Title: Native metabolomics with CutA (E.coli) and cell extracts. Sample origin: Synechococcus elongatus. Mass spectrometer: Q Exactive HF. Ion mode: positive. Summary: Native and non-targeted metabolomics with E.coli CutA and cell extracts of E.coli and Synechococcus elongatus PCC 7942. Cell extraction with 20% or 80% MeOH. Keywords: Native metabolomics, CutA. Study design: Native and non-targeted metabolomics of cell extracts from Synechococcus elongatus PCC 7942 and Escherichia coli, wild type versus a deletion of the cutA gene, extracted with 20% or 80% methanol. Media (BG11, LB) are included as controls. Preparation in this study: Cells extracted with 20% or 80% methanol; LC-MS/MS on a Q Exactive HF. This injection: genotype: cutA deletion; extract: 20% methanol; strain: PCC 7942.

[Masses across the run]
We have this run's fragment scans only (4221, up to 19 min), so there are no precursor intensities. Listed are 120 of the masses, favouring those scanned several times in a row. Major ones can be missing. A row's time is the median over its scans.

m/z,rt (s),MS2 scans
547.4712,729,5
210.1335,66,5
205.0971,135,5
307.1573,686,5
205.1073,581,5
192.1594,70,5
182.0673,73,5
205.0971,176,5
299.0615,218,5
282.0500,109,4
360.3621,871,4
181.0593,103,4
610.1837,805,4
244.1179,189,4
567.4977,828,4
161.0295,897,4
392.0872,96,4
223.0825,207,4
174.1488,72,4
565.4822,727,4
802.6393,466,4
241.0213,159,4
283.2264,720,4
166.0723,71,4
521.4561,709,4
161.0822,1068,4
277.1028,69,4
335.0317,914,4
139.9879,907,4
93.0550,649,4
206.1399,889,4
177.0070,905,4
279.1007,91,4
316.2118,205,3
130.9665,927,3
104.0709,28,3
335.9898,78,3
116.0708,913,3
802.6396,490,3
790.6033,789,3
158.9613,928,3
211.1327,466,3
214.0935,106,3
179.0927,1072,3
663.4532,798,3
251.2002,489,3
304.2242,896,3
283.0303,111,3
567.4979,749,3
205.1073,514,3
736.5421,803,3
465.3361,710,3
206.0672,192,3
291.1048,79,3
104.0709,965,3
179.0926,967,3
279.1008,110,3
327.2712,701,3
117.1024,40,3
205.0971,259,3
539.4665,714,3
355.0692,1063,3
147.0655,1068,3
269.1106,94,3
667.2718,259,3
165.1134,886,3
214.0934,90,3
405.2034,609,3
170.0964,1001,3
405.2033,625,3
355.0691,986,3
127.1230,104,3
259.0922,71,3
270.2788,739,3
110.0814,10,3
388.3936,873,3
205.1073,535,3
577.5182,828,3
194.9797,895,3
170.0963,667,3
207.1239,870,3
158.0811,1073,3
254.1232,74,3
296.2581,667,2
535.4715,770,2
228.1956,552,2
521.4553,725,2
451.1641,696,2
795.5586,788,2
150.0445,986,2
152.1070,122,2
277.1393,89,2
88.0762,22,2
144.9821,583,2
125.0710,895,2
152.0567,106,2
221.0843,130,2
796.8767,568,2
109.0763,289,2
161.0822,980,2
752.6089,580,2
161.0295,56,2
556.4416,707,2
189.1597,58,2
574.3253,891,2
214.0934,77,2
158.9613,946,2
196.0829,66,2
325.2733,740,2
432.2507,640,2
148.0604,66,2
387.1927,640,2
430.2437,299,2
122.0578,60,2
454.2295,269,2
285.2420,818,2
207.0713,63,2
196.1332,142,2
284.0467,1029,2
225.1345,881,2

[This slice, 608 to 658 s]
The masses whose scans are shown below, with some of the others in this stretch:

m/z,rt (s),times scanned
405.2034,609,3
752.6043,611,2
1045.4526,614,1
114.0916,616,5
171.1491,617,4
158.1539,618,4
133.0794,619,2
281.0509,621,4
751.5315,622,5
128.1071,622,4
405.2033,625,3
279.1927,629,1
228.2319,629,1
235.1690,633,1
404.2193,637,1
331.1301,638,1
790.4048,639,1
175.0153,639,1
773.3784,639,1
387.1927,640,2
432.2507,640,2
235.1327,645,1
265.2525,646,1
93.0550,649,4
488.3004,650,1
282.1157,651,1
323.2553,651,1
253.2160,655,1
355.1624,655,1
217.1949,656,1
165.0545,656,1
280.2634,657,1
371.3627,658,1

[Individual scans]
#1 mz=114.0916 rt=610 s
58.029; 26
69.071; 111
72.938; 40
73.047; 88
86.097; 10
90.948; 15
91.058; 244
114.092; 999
C6H12NO+; most likely C6H11NO as [M+H]+. No structure assigned.

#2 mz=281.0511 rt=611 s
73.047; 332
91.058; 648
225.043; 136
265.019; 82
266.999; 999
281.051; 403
Reads as siloxane background ion. (p = 0.95)

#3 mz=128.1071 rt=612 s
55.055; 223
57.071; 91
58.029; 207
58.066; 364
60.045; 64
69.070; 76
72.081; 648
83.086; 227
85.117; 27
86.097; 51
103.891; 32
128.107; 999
C7H14NO+; most likely C7H13NO as [M+H]+. No structure assigned. (p = 0.72).
Assigned peaks:
- m/z 128.107 C7H14NO+ precursor
- m/z 86.097 C5H12N+ (C2H2O lost)
- m/z 83.086 C6H11+ (CH3NO lost)
- m/z 72.081 C4H10N+ (C3H4O lost)
- m/z 69.070 C5H9+ (C2H5NO lost)
- m/z 60.045 C2H6NO+ (C5H8 lost)
- m/z 58.066 C3H8N+ (C4H6O lost)
- m/z 58.029 C2H4NO+ (C5H10 lost)
- m/z 57.071 C4H9+ (C3H5NO lost)
- m/z 55.055 C4H7+ (C3H7NO lost)

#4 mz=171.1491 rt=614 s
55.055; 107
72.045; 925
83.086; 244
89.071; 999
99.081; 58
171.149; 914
C9H19N2O+; most likely C9H18N2O as [M+H]+. No structure assigned. (p = 0.90).
Candidates for C9H18N2O [M+H]+, with the chance of each:
- 28% 3-Cyclohexyl-1,1-dimethylurea, CN(C)C(=O)NC1CCCCC1
- 72% none of these
Assigned peaks:
- m/z 171.149 C9H19N2O+ precursor
- m/z 99.081 C6H11O+ (C3H8N2 lost)
- m/z 89.071 C3H9N2O+ (C6H10 lost)
- m/z 83.086 C6H11+ (C3H8N2O lost)
- m/z 72.045 C3H6NO+ (C6H13N lost)
- m/z 55.055 C4H7+ (C5H12N2O lost)

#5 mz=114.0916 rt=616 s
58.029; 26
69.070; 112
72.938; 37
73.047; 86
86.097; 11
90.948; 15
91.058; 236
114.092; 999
C6H12NO+; most likely C6H11NO as [M+H]+. No structure assigned.

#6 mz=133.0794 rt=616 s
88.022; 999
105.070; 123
C5H13N2S+; most likely C5H12N2S as [M+H]+. No structure assigned. (p = 0.98).
Candidates for C5H12N2S [M+H]+, with the chance of each:
- 41% Tetramethylthiourea, CN(C)C(=S)N(C)C
- 31% N,N'-Diethylthiourea, CCNC(=S)NCC
- 9% 3-ethyl-1,1-dimethylthiourea, CCNC(=S)N(C)C
- 19% none of these
Assigned peaks:
- m/z 88.022 C3H6NS+ (C2H7N lost)

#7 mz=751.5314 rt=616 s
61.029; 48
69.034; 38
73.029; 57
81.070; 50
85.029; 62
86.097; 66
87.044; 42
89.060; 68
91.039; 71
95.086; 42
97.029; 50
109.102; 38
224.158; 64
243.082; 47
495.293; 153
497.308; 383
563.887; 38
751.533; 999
Fragments with one fitting formula: 109.102 C8H13+, 97.029 C5H5O2+, 95.086 C7H11+, 91.039 C3H7O3+, 89.060 C4H9O2+, 87.044 C4H7O2+, 86.097 C5H12N+, 85.029 C4H5O2+, 81.070 C6H9+, 73.029 C3H5O2+, 69.034 C4H5O+, 61.029 C2H5O2+. Ranked ion formulas (unconfirmed): C38H75N2O12+ 0.12. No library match.

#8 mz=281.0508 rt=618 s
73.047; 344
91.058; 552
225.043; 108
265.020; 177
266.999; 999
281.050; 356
Reads as siloxane background ion. (p = 0.95)

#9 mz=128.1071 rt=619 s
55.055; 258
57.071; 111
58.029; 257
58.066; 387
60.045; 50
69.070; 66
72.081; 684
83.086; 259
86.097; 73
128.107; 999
C7H14NO+; most likely C7H13NO as [M+H]+. No structure assigned. (p = 0.72).
Assigned peaks:
- m/z 128.107 C7H14NO+ precursor
- m/z 86.097 C5H12N+ (C2H2O lost)
- m/z 83.086 C6H11+ (CH3NO lost)
- m/z 72.081 C4H10N+ (C3H4O lost)
- m/z 69.070 C5H9+ (C2H5NO lost)
- m/z 60.045 C2H6NO+ (C5H8 lost)
- m/z 58.066 C3H8N+ (C4H6O lost)
- m/z 58.029 C2H4NO+ (C5H10 lost)
- m/z 57.071 C4H9+ (C3H5NO lost)
- m/z 55.055 C4H7+ (C3H7NO lost)

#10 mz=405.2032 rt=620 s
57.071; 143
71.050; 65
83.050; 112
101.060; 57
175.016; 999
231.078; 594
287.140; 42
Ranked ion formulas (unconfirmed): C19H34O7P+ 0.50; C24H30NaO4+ 0.18. Top candidate: [M+H]+ of C19H33O7P. If C19H34O7P+: peaks explained: 287.140 C14H24O4P+, 231.078 C10H16O4P+, 175.016 C6H8O4P+, 101.060 C5H9O2+, 83.050 C5H7O+, 71.050 C4H7O+, 57.071 C4H9+. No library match.

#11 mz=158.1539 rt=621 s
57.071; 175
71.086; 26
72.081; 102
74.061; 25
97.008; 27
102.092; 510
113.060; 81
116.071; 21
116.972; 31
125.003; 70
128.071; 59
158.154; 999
C9H20NO+; most likely C9H19NO as [M+H]+. No structure assigned. (p = 0.90).
Assigned peaks:
- m/z 158.154 C9H20NO+ precursor
- m/z 102.092 C5H12NO+ (C4H8 lost)
- m/z 74.061 C3H8NO+ (C6H12 lost)
- m/z 72.081 C4H10N+ (C5H10O lost)
- m/z 71.086 C5H11+ (C4H9NO lost)
- m/z 57.071 C4H9+ (C5H11NO lost)

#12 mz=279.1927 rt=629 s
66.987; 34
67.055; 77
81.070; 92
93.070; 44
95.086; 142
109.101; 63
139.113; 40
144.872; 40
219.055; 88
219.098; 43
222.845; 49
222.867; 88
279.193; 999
Fragments with one fitting formula: 95.086 C7H11+, 81.070 C6H9+, 67.055 C5H7+. Formula: undetermined. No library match.

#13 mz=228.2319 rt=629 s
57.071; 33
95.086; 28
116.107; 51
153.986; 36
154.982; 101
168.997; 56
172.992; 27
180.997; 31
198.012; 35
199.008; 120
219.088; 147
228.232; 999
Tentative composition C14H30NO+. This spectrum alone may not be enough to confirm it.

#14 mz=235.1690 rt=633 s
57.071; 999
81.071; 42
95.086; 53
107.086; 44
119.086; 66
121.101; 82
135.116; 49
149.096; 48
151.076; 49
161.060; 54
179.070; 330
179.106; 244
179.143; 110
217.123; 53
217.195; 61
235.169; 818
C15H23O2+; most likely C15H22O2 as [M+H]+. No structure assigned. (p = 0.93).
Assigned peaks:
- m/z 235.169 C15H23O2+ precursor
- m/z 179.143 C12H19O+ (C3H4O lost)
- m/z 179.106 C11H15O2+ (C4H8 lost)
- m/z 151.076 C9H11O2+ (C6H12 lost)
- m/z 149.096 C10H13O+ (C5H10O lost)
- m/z 135.116 C10H15+ (C5H8O2 lost)
- m/z 121.101 C9H13+ (C6H10O2 lost)
- m/z 119.086 C9H11+ (C6H12O2 lost)
- m/z 107.086 C8H11+ (C7H12O2 lost)
- m/z 95.086 C7H11+ (C8H12O2 lost)
- m/z 81.071 C6H9+ (C9H14O2 lost)
- m/z 57.071 C4H9+ (C11H14O2 lost)

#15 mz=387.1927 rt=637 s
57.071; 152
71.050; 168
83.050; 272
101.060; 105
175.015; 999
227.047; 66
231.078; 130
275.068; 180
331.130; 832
Tentative composition C21H27N2O5+. (p = 0.75).
Assigned peaks:
- m/z 331.130 C17H19N2O5+ (C4H8 lost)
- m/z 275.068 C13H11N2O5+ (C8H16 lost)
- m/z 101.060 C5H9O2+
- m/z 83.050 C5H7O+
- m/z 71.050 C4H7O+
- m/z 57.071 C4H9+

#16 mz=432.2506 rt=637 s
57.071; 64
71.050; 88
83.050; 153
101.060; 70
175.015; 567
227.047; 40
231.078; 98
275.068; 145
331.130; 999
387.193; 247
Losses from the precursor: C2H7N to 387.193. Ranked ion formulas (unconfirmed): C21H39NO6P+ 0.58. Top candidate: [M+H]+ of C21H38NO6P. If C21H39NO6P+: fragments: 387.193 C19H32O6P+, 331.130 C15H24O6P+, 275.068 C11H16O6P+, 231.078 C10H16O4P+, 227.047 C10H12O4P+, 175.015 C6H8O4P+, 101.060 C5H9O2+, 83.050 C5H7O+, 71.050 C4H7O+, 57.071 C4H9+. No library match.

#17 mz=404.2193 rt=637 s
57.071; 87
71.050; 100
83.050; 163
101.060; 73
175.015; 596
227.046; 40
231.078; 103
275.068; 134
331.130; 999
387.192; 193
Reads as metal adduct ion. (p = 0.57)

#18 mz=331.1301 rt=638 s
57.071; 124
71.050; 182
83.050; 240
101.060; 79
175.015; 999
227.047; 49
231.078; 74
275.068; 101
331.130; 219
Losses from the precursor: C4H8 to 275.068. Ranked ion formulas (unconfirmed): C15H24O6P+ 0.60; C20H20NaO3+ 0.25. Top candidate: [M+H]+ of C15H23O6P. If C15H24O6P+: peaks explained: 275.068 C11H16O6P+, 231.078 C10H16O4P+, 227.047 C10H12O4P+, 175.015 C6H8O4P+, 101.060 C5H9O2+, 83.050 C5H7O+, 71.050 C4H7O+, 57.071 C4H9+. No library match.

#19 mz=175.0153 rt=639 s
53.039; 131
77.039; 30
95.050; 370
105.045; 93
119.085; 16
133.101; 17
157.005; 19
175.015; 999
C6H7O4P, seen as [M+H]+. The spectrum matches Phenylphosphoric acid, O=P(O)(O)Oc1ccccc1 (MSI level 2). Stereochemistry is not determined. (Organic acids and derivatives / Organic phosphoric acids and derivatives).
Assigned peaks:
- m/z 175.015 C6H8O4P+ precursor
- m/z 157.005 C6H6O3P+ (H2O lost)
- m/z 95.050 C6H7O+ (piece *Oc1ccccc1)
- m/z 77.039 C6H5+ phenyl
- m/z 53.039 C4H5+ (C2H3O4P lost)

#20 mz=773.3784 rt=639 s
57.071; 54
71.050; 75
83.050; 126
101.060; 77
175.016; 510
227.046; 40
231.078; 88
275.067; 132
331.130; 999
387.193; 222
Fragments with one fitting formula: 101.060 C5H9O2+, 83.050 C5H7O+, 71.050 C4H7O+. Formula: undetermined. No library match.

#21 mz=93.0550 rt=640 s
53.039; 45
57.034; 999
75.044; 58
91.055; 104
Tentatively Glycerol, OCC(O)CO or a related isomer (C3H8O3, [M+H]+). (p = 0.51).
Candidates for C3H8O3 [M+H]+, with the chance of each:
- 49% Glycerol, OCC(O)CO
- 51% none of these
Assigned peaks:
- m/z 75.044 C3H7O2+ (H2O lost)
- m/z 57.034 C3H5O+ (2 H2O lost)

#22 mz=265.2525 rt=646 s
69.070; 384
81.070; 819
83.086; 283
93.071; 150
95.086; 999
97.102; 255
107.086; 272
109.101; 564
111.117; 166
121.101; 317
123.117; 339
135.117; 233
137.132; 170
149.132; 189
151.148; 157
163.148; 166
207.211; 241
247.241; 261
FA 18:1, C18H34O2, [M+H-H2O]+ (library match). (fatty acid).
Assigned peaks:
- m/z 163.148 C12H19+ (C6H14O lost)
- m/z 151.148 C11H19+ (C7H14O lost)
- m/z 149.132 C11H17+ (C7H16O lost)
- m/z 137.132 C10H17+ (C8H16O lost)
- m/z 135.117 C10H15+ (C8H18O lost)
- m/z 123.117 C9H15+ (C9H18O lost)
- m/z 121.101 C9H13+ (C9H20O lost)
- m/z 111.117 C8H15+ (C10H18O lost)
- m/z 109.101 C8H13+ (C10H20O lost)
- m/z 107.086 C8H11+ (C10H22O lost)
- m/z 97.102 C7H13+ (C11H20O lost)
- m/z 95.086 C7H11+ (C11H22O lost)
- m/z 93.071 C7H9+ (C11H24O lost)
- m/z 83.086 C6H11+ (C12H22O lost)
- m/z 81.070 C6H9+ (C12H24O lost)
- m/z 69.070 C5H9+ (C13H24O lost)

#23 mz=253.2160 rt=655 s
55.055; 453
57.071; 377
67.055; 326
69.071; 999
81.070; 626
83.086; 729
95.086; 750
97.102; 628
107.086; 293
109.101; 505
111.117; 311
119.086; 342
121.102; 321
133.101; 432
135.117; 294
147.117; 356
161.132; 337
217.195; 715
Ion formula C16H29O2+; adduct and structure open. (p = 1.00). Class: Fatty Acyls.
Assigned peaks:
- m/z 217.195 C16H25+ (2 H2O lost)
- m/z 135.117 C10H15+ (C6H14O2 lost)
- m/z 133.101 C10H13+
- m/z 121.102 C9H13+ (C7H16O2 lost)
- m/z 119.086 C9H11+
- m/z 111.117 C8H15+ (C8H14O2 lost)
- m/z 109.101 C8H13+ (C8H16O2 lost)
- m/z 107.086 C8H11+ (C8H18O2 lost)
- m/z 97.102 C7H13+ (C9H16O2 lost)
- m/z 95.086 C7H11+ (C9H18O2 lost)
- m/z 83.086 C6H11+ (C10H18O2 lost)
- m/z 81.070 C6H9+ (C10H20O2 lost)
- m/z 69.071 C5H9+ (C11H20O2 lost)
- m/z 67.055 C5H7+ (C11H22O2 lost)
- m/z 57.071 C4H9+ (C12H20O2 lost)
- m/z 55.055 C4H7+ (C12H22O2 lost)

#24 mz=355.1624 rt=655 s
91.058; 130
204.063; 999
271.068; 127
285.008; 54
Best structure, with high confidence: Isoxaben, CCC(C)(CC)c1cc(NC(=O)c2c(OC)cccc2OC)on1 (C18H24N2O4, [M+Na]+). (p = 0.91). Class: Benzene and substituted derivatives.
Candidates for C18H24N2O4 [M+Na]+, with the chance of each:
- 91% Isoxaben, CCC(C)(CC)c1cc(NC(=O)c2c(OC)cccc2OC)on1
- 9% none of these
Assigned peaks:
- m/z 204.063 C9H11NNaO3+ (C9H13NO lost)

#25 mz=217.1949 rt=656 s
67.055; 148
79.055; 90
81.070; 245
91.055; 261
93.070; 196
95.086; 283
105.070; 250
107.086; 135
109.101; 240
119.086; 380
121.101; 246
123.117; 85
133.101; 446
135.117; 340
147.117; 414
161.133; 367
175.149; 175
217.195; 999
Ion formula C16H25+; adduct and structure open. (p = 1.00).
Assigned peaks:
- m/z 217.195 C16H25+ precursor
- m/z 175.149 C13H19+ (C3H6 lost)
- m/z 161.133 C12H17+ (C4H8 lost)
- m/z 147.117 C11H15+ (C5H10 lost)
- m/z 135.117 C10H15+ (C6H10 lost)
- m/z 133.101 C10H13+ (C6H12 lost)
- m/z 123.117 C9H15+ (C7H10 lost)
- m/z 121.101 C9H13+ (C7H12 lost)
- m/z 119.086 C9H11+ (C7H14 lost)
- m/z 109.101 C8H13+ (C8H12 lost)
- m/z 107.086 C8H11+ (C8H14 lost)
- m/z 105.070 C8H9+ (C8H16 lost)
- m/z 95.086 C7H11+ (C9H14 lost)
- m/z 93.070 C7H9+ (C9H16 lost)
- m/z 91.055 C7H7+ (C9H18 lost)
- m/z 81.070 C6H9+ (C10H16 lost)
- m/z 79.055 C6H7+ (C10H18 lost)
- m/z 67.055 C5H7+ (C11H18 lost)

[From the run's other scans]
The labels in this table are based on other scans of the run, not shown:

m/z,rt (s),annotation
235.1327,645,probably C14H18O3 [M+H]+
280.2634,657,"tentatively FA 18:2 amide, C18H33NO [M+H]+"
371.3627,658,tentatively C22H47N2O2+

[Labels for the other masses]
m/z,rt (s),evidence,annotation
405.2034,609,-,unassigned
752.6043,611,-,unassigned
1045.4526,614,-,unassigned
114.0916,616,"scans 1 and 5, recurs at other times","probably C6H11NO [M+H]+ (perhaps background, or a peak's tail)"
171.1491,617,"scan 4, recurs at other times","probably C9H18N2O [M+H]+ (perhaps background, or a peak's tail)"
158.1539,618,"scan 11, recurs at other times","probably C9H19NO [M+H]+ (perhaps background, or a peak's tail)"
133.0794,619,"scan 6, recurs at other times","probably C5H12N2S [M+H]+ (perhaps background, or a peak's tail)"
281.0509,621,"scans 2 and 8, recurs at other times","probably a siloxane background ion (perhaps background, or a peak's tail)"
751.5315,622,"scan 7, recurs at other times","unassigned (perhaps background, or a peak's tail)"
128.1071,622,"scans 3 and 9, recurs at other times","probably C7H13NO [M+H]+ (perhaps background, or a peak's tail)"
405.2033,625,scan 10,unassigned
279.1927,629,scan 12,unassigned
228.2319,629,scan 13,tentatively C14H30NO+
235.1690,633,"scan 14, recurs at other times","probably C15H22O2 [M+H]+ (perhaps background, or a peak's tail)"
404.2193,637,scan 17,probably a metal adduct ion
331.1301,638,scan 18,unassigned
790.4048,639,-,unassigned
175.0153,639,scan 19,"putatively Phenylphosphoric acid, C6H7O4P [M+H]+"
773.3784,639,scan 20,unassigned
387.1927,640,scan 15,tentatively C21H27N2O5+
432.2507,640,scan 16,unassigned
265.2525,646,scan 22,"putatively FA 18:1, C18H34O2 [M+H-H2O]+"
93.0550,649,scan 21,"tentatively Glycerol or an isomer, C3H8O3 [M+H]+"
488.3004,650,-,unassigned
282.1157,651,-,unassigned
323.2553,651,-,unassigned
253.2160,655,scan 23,C16H29O2+
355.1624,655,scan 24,"Isoxaben, C18H24N2O4 [M+Na]+"
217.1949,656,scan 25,C16H25+
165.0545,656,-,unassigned